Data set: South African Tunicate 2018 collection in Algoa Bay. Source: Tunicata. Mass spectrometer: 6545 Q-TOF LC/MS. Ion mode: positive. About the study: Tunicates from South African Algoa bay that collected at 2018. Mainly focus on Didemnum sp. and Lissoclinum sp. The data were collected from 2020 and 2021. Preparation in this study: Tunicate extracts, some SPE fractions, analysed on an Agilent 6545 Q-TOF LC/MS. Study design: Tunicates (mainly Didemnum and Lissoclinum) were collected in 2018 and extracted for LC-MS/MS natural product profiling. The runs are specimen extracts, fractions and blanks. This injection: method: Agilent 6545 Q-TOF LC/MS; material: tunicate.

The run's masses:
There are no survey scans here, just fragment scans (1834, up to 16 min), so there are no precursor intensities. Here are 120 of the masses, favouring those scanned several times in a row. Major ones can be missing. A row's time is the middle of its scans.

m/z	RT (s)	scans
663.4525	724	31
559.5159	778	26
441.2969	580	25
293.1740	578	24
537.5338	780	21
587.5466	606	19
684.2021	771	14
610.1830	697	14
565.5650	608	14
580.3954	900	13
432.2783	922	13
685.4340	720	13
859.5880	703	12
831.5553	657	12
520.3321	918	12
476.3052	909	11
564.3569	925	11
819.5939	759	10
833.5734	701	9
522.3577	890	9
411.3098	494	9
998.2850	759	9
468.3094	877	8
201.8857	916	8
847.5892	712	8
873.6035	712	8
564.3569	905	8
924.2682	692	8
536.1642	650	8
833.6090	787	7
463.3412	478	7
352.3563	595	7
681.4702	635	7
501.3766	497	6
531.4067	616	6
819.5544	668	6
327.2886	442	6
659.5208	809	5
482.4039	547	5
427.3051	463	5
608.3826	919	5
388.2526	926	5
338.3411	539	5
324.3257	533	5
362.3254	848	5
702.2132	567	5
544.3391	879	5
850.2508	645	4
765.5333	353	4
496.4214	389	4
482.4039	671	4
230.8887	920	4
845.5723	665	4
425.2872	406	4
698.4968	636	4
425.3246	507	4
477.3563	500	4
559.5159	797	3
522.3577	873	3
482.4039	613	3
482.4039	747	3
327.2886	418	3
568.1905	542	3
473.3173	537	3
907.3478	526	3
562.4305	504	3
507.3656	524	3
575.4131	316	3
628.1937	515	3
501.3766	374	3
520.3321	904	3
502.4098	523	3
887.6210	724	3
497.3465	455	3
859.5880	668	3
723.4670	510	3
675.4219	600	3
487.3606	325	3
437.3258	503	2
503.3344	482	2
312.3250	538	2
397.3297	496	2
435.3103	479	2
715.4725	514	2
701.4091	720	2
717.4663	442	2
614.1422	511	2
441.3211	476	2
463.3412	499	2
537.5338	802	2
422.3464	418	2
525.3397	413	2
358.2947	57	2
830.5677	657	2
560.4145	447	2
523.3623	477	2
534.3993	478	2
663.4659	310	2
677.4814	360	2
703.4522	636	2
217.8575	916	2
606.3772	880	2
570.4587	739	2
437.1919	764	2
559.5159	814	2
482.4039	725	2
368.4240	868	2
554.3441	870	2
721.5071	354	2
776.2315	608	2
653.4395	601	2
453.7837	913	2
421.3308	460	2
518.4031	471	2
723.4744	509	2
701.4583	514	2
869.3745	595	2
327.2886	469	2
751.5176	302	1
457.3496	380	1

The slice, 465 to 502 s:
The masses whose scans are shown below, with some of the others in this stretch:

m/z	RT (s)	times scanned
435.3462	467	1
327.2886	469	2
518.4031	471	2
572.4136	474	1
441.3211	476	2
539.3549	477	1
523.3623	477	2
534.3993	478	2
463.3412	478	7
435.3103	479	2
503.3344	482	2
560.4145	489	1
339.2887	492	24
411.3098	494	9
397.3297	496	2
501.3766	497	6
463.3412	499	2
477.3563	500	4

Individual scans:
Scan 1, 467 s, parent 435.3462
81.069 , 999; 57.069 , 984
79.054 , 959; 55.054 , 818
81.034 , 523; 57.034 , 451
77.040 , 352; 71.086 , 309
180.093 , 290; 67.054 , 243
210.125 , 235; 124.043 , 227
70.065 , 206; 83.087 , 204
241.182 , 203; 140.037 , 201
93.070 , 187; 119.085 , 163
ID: By mass alone: 119.085 C9H11+, 93.070 C7H9+, 81.069 C6H9+, 81.034 C5H5O+, 79.054 C6H7+, 71.086 C5H11+, 70.065 C4H8N+, 67.054 C5H7+, 57.069 C4H9+, 57.034 C3H5O+, 55.054 C4H7+.

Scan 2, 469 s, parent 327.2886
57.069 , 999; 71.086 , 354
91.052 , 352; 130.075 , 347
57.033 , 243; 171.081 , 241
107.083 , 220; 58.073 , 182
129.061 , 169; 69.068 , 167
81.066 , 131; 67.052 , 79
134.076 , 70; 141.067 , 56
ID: Tentative composition C20H39O3+.

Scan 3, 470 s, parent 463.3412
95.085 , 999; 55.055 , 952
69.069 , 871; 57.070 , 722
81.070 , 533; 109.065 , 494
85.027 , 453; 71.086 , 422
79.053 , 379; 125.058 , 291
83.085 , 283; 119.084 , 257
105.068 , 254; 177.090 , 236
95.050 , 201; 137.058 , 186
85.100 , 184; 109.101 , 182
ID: Tentative composition C28H47O5+. Confidence 0.90.
Assigned peaks:
  177.090 C11H13O2+
  109.101 C8H13+
  109.065 C7H9O+
  95.085 C7H11+
  95.050 C6H7O+
  83.085 C6H11+
  81.070 C6H9+
  71.086 C5H11+
  69.069 C5H9+
  57.070 C4H9+
  55.055 C4H7+

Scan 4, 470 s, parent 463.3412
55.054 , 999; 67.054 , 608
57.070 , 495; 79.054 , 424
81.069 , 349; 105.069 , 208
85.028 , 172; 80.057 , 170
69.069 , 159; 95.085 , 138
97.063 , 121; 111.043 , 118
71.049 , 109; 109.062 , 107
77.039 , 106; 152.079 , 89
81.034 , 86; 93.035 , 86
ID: Tentative composition C28H47O5+. Confidence 0.65.
Assigned peaks:
  111.043 C6H7O2+
  105.069 C8H9+
  95.085 C7H11+
  85.028 C4H5O2+
  81.069 C6H9+
  81.034 C5H5O+
  79.054 C6H7+
  77.039 C6H5+
  71.049 C4H7O+
  67.054 C5H7+
  57.070 C4H9+
  55.054 C4H7+

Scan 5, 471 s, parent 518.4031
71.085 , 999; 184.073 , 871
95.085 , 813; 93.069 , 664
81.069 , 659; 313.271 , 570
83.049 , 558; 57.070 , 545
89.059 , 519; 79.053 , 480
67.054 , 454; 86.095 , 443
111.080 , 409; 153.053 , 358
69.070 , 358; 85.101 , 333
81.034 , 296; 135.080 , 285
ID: By mass alone: 95.085 C7H11+, 93.069 C7H9+, 89.059 C4H9O2+, 85.101 C6H13+, 81.069 C6H9+, 81.034 C5H5O+, 79.053 C6H7+, 71.085 C5H11+, 69.070 C5H9+, 67.054 C5H7+, 57.070 C4H9+.

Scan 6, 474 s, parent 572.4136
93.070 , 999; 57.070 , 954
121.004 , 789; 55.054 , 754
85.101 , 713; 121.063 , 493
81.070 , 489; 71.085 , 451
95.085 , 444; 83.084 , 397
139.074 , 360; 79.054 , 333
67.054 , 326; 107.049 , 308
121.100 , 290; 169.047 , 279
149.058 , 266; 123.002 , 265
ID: By mass alone: 121.100 C9H13+, 95.085 C7H11+, 93.070 C7H9+, 85.101 C6H13+, 81.070 C6H9+, 79.054 C6H7+, 71.085 C5H11+, 67.054 C5H7+, 57.070 C4H9+, 55.054 C4H7+.

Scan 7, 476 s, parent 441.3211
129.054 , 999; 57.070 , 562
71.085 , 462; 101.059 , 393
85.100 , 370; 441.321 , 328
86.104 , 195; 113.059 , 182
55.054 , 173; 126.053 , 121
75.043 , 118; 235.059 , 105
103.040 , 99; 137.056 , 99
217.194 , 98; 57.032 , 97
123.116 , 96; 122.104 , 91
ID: Tentative composition C25H45O6+. Confidence 0.82.
Assigned peaks:
  441.321 precursor
  129.054 C6H9O3+
  113.059 C6H9O2+
  101.059 C5H9O2+
  71.085 C5H11+
  57.070 C4H9+
  55.054 C4H7+

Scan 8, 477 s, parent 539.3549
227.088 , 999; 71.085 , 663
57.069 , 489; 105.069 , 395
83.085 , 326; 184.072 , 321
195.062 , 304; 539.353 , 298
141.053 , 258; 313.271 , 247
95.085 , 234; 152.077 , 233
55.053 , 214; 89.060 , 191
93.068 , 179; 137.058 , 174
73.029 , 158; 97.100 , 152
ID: By mass alone: 95.085 C7H11+, 89.060 C4H9O2+, 83.085 C6H11+, 73.029 C3H5O2+, 71.085 C5H11+, 57.069 C4H9+.

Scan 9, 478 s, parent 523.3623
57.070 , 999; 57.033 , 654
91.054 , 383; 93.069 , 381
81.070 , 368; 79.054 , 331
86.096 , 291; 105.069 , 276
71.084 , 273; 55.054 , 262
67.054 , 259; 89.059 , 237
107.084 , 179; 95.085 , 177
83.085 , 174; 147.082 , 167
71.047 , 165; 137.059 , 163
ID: By mass alone: 105.069 C8H9+, 95.085 C7H11+, 91.054 C7H7+, 89.059 C4H9O2+, 86.096 C5H12N+, 83.085 C6H11+, 81.070 C6H9+, 79.054 C6H7+, 67.054 C5H7+, 57.070 C4H9+, 57.033 C3H5O+, 55.054 C4H7+.

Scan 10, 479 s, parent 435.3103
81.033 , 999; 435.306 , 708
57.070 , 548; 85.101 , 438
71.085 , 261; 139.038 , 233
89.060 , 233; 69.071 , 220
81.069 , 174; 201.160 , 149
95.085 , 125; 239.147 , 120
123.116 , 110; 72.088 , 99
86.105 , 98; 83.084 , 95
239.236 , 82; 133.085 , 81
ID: By mass alone: 123.116 C9H15+, 95.085 C7H11+, 89.060 C4H9O2+, 85.101 C6H13+, 71.085 C5H11+, 69.071 C5H9+, 57.070 C4H9+.

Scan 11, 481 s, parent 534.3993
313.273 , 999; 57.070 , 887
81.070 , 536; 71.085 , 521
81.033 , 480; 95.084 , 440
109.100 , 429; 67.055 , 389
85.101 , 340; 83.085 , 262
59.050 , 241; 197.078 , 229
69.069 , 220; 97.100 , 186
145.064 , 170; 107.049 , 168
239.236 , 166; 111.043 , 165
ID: By mass alone: 107.049 C7H7O+, 97.100 C7H13+, 85.101 C6H13+, 83.085 C6H11+, 81.070 C6H9+, 71.085 C5H11+, 67.055 C5H7+, 59.050 C3H7O+, 57.070 C4H9+.

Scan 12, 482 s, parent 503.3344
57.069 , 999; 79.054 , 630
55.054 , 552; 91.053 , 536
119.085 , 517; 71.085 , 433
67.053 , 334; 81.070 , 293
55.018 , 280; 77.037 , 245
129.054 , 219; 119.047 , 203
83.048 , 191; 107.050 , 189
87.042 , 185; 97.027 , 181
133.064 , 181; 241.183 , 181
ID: Tentative composition C28H48NaO6+. This scan alone may not settle the call. Confidence 0.72.
Assigned peaks:
  133.064 C9H9O+
  129.054 C6H9O3+
  119.085 C9H11+
  119.047 C6H8NaO+
  83.048 C5H7O+
  81.070 C6H9+
  79.054 C6H7+
  71.085 C5H11+
  67.053 C5H7+
  57.069 C4H9+
  55.054 C4H7+
  55.018 C3H3O+

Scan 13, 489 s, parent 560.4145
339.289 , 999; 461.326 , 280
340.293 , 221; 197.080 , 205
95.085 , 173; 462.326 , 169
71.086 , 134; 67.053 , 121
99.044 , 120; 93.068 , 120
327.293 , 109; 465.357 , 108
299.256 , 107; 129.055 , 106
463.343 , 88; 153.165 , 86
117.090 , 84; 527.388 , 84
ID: Tentative composition C30H58NO8+. Confidence 0.60.
Assigned peaks:
  465.357 C28H49O5+
  463.343 C28H47O5+
  461.326 C28H45O5+
  339.289 C21H39O3+
  197.080 C10H13O4+
  129.055 C6H9O3+
  99.044 C5H7O2+
  95.085 C7H11+
  71.086 C5H11+

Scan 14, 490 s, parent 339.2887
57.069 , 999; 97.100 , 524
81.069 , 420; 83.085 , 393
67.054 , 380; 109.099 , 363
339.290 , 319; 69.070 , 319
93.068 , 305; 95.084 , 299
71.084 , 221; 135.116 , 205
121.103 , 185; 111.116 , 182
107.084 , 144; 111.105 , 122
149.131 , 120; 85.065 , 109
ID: Composition C21H39O3+; not identified further. Confidence 0.99.
Assigned peaks:
  339.290 precursor
  135.116 C10H15+
  111.116 C8H15+
  97.100 C7H13+
  85.065 C5H9O+
  83.085 C6H11+
  69.070 C5H9+
  67.054 C5H7+
  57.069 C4H9+

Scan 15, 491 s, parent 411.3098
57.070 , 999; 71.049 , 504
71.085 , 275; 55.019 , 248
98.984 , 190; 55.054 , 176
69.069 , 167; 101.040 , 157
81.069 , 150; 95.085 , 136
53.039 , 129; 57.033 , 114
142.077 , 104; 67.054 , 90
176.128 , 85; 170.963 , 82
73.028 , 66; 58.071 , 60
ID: Tentative composition C24H43O5+. Confidence 0.64.
Assigned peaks:
  142.077 C11H10+•
  95.085 C7H11+
  73.028 C3H5O2+
  71.085 C5H11+
  71.049 C4H7O+
  69.069 C5H9+
  67.054 C5H7+
  57.070 C4H9+
  57.033 C3H5O+
  55.054 C4H7+
  55.019 C3H3O+
  53.039 C4H5+

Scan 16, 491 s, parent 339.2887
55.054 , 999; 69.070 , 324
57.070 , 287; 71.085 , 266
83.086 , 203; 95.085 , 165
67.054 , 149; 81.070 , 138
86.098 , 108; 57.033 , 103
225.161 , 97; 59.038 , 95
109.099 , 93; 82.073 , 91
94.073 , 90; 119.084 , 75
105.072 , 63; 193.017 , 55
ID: By mass alone: 95.085 C7H11+, 83.086 C6H11+, 81.070 C6H9+, 71.085 C5H11+, 69.070 C5H9+, 67.054 C5H7+, 57.070 C4H9+, 57.033 C3H5O+, 55.054 C4H7+.

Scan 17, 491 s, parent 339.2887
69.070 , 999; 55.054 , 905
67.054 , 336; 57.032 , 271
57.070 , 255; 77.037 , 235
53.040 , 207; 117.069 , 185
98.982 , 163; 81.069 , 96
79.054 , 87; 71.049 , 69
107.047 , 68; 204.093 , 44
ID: Ion C21H39O3+, likely [M+H]+ of C21H38O3; structure open. Confidence 0.78.
Assigned peaks:
  117.069 C9H9+
  79.054 C6H7+
  71.049 C4H7O+
  69.070 C5H9+
  67.054 C5H7+
  57.070 C4H9+
  55.054 C4H7+
Possible structures for C21H38O3 [M+H]+ (probability):
  Glycidyl oleate, CCCCCCCCC=CCCCCCCCC(=O)OCC1CO1 0.36
  other 0.64

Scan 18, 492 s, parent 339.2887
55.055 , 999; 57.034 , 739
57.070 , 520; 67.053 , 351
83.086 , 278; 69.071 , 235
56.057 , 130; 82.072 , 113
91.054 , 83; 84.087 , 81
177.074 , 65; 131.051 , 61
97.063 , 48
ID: Ion C21H39O3+, likely [M+H]+ of C21H38O3; structure open. Confidence 0.77.
Assigned peaks:
  91.054 C7H7+
  83.086 C6H11+
  57.070 C4H9+
  57.034 C3H5O+
  55.055 C4H7+
Possible structures for C21H38O3 [M+H]+ (probability):
  Glycidyl oleate, CCCCCCCCC=CCCCCCCCC(=O)OCC1CO1 0.36
  other 0.64

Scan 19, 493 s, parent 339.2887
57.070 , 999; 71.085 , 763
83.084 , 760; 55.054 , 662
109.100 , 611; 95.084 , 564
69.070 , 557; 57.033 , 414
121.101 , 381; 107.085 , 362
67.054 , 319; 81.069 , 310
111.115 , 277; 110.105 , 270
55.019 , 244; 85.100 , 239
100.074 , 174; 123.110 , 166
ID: Composition C21H39O3+; not identified further. Confidence 1.00.
Assigned peaks:
  121.101 C9H13+
  107.085 C8H11+
  85.100 C6H13+
  71.085 C5H11+
  69.070 C5H9+
  67.054 C5H7+
  57.070 C4H9+
  57.033 C3H5O+
  55.054 C4H7+
  55.019 C3H3O+

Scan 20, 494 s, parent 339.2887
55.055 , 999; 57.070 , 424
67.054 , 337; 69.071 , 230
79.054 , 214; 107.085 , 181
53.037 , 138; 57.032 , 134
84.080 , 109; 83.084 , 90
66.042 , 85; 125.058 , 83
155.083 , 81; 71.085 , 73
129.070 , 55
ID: By mass alone: 129.070 C10H9+, 107.085 C8H11+, 84.080 C5H10N+, 79.054 C6H7+, 71.085 C5H11+, 67.054 C5H7+, 57.070 C4H9+, 55.055 C4H7+.

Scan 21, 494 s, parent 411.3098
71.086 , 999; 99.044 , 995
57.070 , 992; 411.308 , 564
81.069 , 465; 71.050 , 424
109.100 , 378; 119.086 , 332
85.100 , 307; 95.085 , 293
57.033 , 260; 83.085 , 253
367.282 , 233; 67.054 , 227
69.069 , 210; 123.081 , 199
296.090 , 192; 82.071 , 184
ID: Tentative composition C24H43O5+.
Assigned peaks:
  411.308 precursor
  123.081 C8H11O+
  119.086 C9H11+
  99.044 C5H7O2+
  95.085 C7H11+
  83.085 C6H11+
  81.069 C6H9+
  71.086 C5H11+
  71.050 C4H7O+
  69.069 C5H9+
  67.054 C5H7+
  57.070 C4H9+
  57.033 C3H5O+

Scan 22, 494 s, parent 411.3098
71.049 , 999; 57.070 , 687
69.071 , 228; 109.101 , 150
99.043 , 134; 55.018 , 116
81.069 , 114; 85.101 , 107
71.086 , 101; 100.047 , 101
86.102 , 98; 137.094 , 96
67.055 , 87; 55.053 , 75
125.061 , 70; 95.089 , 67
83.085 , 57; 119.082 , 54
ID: Tentative composition C24H43O5+.
Assigned peaks:
  125.061 C7H9O2+
  109.101 C8H13+
  99.043 C5H7O2+
  85.101 C6H13+
  83.085 C6H11+
  81.069 C6H9+
  71.086 C5H11+
  71.049 C4H7O+
  69.071 C5H9+
  67.055 C5H7+
  57.070 C4H9+
  55.018 C3H3O+

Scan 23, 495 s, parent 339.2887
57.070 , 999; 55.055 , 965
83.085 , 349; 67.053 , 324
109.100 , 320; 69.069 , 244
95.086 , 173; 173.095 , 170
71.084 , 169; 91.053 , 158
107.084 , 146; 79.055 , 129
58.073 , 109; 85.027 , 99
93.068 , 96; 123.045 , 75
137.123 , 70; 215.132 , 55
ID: Ion C21H39O3+, likely [M+H]+ of C21H38O3; structure open. Confidence 0.76.
Assigned peaks:
  123.045 C7H7O2+
  109.100 C8H13+
  95.086 C7H11+
  83.085 C6H11+
  79.055 C6H7+
  69.069 C5H9+
  67.053 C5H7+
  57.070 C4H9+
  55.055 C4H7+
Possible structures for C21H38O3 [M+H]+ (probability):
  Glycidyl oleate, CCCCCCCCC=CCCCCCCCC(=O)OCC1CO1 0.35
  other 0.65

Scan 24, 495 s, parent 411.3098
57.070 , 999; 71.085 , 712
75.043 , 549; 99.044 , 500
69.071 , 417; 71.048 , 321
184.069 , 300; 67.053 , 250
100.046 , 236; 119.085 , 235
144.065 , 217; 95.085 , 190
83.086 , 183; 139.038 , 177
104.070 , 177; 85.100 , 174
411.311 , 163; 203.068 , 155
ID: Tentative composition C24H43O5+. Confidence 0.87.
Assigned peaks:
  411.311 precursor
  119.085 C9H11+
  99.044 C5H7O2+
  95.085 C7H11+
  83.086 C6H11+
  75.043 C3H7O2+
  71.085 C5H11+
  71.048 C4H7O+
  69.071 C5H9+
  67.053 C5H7+
  57.070 C4H9+

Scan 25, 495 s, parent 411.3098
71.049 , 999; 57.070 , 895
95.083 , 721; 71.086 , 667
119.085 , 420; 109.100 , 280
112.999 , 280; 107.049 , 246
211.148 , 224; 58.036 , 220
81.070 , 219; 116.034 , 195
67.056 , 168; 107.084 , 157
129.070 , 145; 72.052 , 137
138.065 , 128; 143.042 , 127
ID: Tentative composition C24H43O5+. Confidence 0.87.
Assigned peaks:
  211.148 C16H19+
  129.070 C10H9+
  119.085 C9H11+
  107.049 C7H7O+
  81.070 C6H9+
  71.086 C5H11+
  71.049 C4H7O+
  57.070 C4H9+

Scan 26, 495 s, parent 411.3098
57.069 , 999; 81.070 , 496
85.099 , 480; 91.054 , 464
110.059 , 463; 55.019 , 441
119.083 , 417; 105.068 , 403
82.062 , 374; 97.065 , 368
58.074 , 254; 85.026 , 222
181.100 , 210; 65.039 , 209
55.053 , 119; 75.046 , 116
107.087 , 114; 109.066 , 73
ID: Tentative composition C24H43O5+. This scan alone may not settle the call.

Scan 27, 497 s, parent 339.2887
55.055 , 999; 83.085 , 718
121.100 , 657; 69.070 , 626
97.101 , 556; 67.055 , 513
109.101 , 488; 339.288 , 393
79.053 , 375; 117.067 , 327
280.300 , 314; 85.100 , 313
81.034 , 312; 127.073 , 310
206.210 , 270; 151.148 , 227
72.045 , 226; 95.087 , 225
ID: Composition C21H39O3+; not identified further. Confidence 0.98.
Assigned peaks:
  339.288 precursor
  151.148 C11H19+
  109.101 C8H13+
  97.101 C7H13+
  83.085 C6H11+
  81.034 C5H5O+
  79.053 C6H7+
  69.070 C5H9+
  67.055 C5H7+
  55.055 C4H7+

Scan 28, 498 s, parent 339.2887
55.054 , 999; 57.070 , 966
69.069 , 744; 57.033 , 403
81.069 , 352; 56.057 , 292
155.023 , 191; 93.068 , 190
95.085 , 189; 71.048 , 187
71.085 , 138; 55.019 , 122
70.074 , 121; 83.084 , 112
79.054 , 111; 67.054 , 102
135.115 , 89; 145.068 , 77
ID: Composition C21H39O3+; not identified further. Confidence 1.00.
Assigned peaks:
  95.085 C7H11+
  81.069 C6H9+
  79.054 C6H7+
  71.085 C5H11+
  71.048 C4H7O+
  69.069 C5H9+
  67.054 C5H7+
  57.070 C4H9+
  57.033 C3H5O+
  55.054 C4H7+

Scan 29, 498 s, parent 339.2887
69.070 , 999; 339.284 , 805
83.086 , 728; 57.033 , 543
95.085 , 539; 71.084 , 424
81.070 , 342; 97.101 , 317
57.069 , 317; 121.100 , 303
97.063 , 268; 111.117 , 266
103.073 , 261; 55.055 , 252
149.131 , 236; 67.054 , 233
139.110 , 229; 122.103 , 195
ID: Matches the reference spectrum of MG 18:1: C21H40O4, ion [M+H-H2O]+. Class: monoacylglycerol.
Assigned peaks:
  121.100 C9H13+
  111.117 C8H15+
  97.101 C7H13+
  95.085 C7H11+
  83.086 C6H11+
  81.070 C6H9+
  69.070 C5H9+
  67.054 C5H7+
  57.069 C4H9+
  57.033 C3H5O+
  55.055 C4H7+

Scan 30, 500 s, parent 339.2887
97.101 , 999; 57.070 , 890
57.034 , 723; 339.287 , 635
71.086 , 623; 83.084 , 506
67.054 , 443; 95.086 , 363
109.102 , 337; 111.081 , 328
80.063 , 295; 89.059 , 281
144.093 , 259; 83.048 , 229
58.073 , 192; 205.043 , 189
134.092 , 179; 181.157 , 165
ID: Composition C21H39O3+; not identified further. Confidence 0.99.
Assigned peaks:
  339.287 precursor
  144.093 C11H12+•
  111.081 C7H11O+
  109.102 C8H13+
  97.101 C7H13+
  95.086 C7H11+
  83.048 C5H7O+
  71.086 C5H11+
  67.054 C5H7+
  57.070 C4H9+
  57.034 C3H5O+

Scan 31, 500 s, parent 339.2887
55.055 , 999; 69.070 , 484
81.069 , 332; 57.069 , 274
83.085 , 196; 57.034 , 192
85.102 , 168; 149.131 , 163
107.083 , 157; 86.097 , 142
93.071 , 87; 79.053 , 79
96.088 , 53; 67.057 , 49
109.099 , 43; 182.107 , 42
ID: The ion is best explained as C21H39O3+.
Assigned peaks:
  85.102 C6H13+
  83.085 C6H11+
  81.069 C6H9+
  79.053 C6H7+
  69.070 C5H9+
  57.069 C4H9+
  57.034 C3H5O+
  55.055 C4H7+

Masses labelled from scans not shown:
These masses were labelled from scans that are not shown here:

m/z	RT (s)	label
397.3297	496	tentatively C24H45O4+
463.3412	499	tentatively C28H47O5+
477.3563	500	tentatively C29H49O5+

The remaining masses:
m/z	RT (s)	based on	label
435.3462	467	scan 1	no label
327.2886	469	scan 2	tentatively C20H39O3+
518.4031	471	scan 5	no label
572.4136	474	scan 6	no label
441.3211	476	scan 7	tentatively C25H45O6+
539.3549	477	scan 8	no label
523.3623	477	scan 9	no label
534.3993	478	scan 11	no label
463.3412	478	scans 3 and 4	tentatively C28H47O5+
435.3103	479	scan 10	no label
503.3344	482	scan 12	tentatively C28H48NaO6+
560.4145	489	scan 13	tentatively C30H58NO8+
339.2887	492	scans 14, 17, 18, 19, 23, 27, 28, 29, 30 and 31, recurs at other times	putatively MG 18:1, C21H40O4 [M+H-H2O]+ (perhaps background, or a peak's tail)
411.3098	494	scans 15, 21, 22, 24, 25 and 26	tentatively C24H43O5+
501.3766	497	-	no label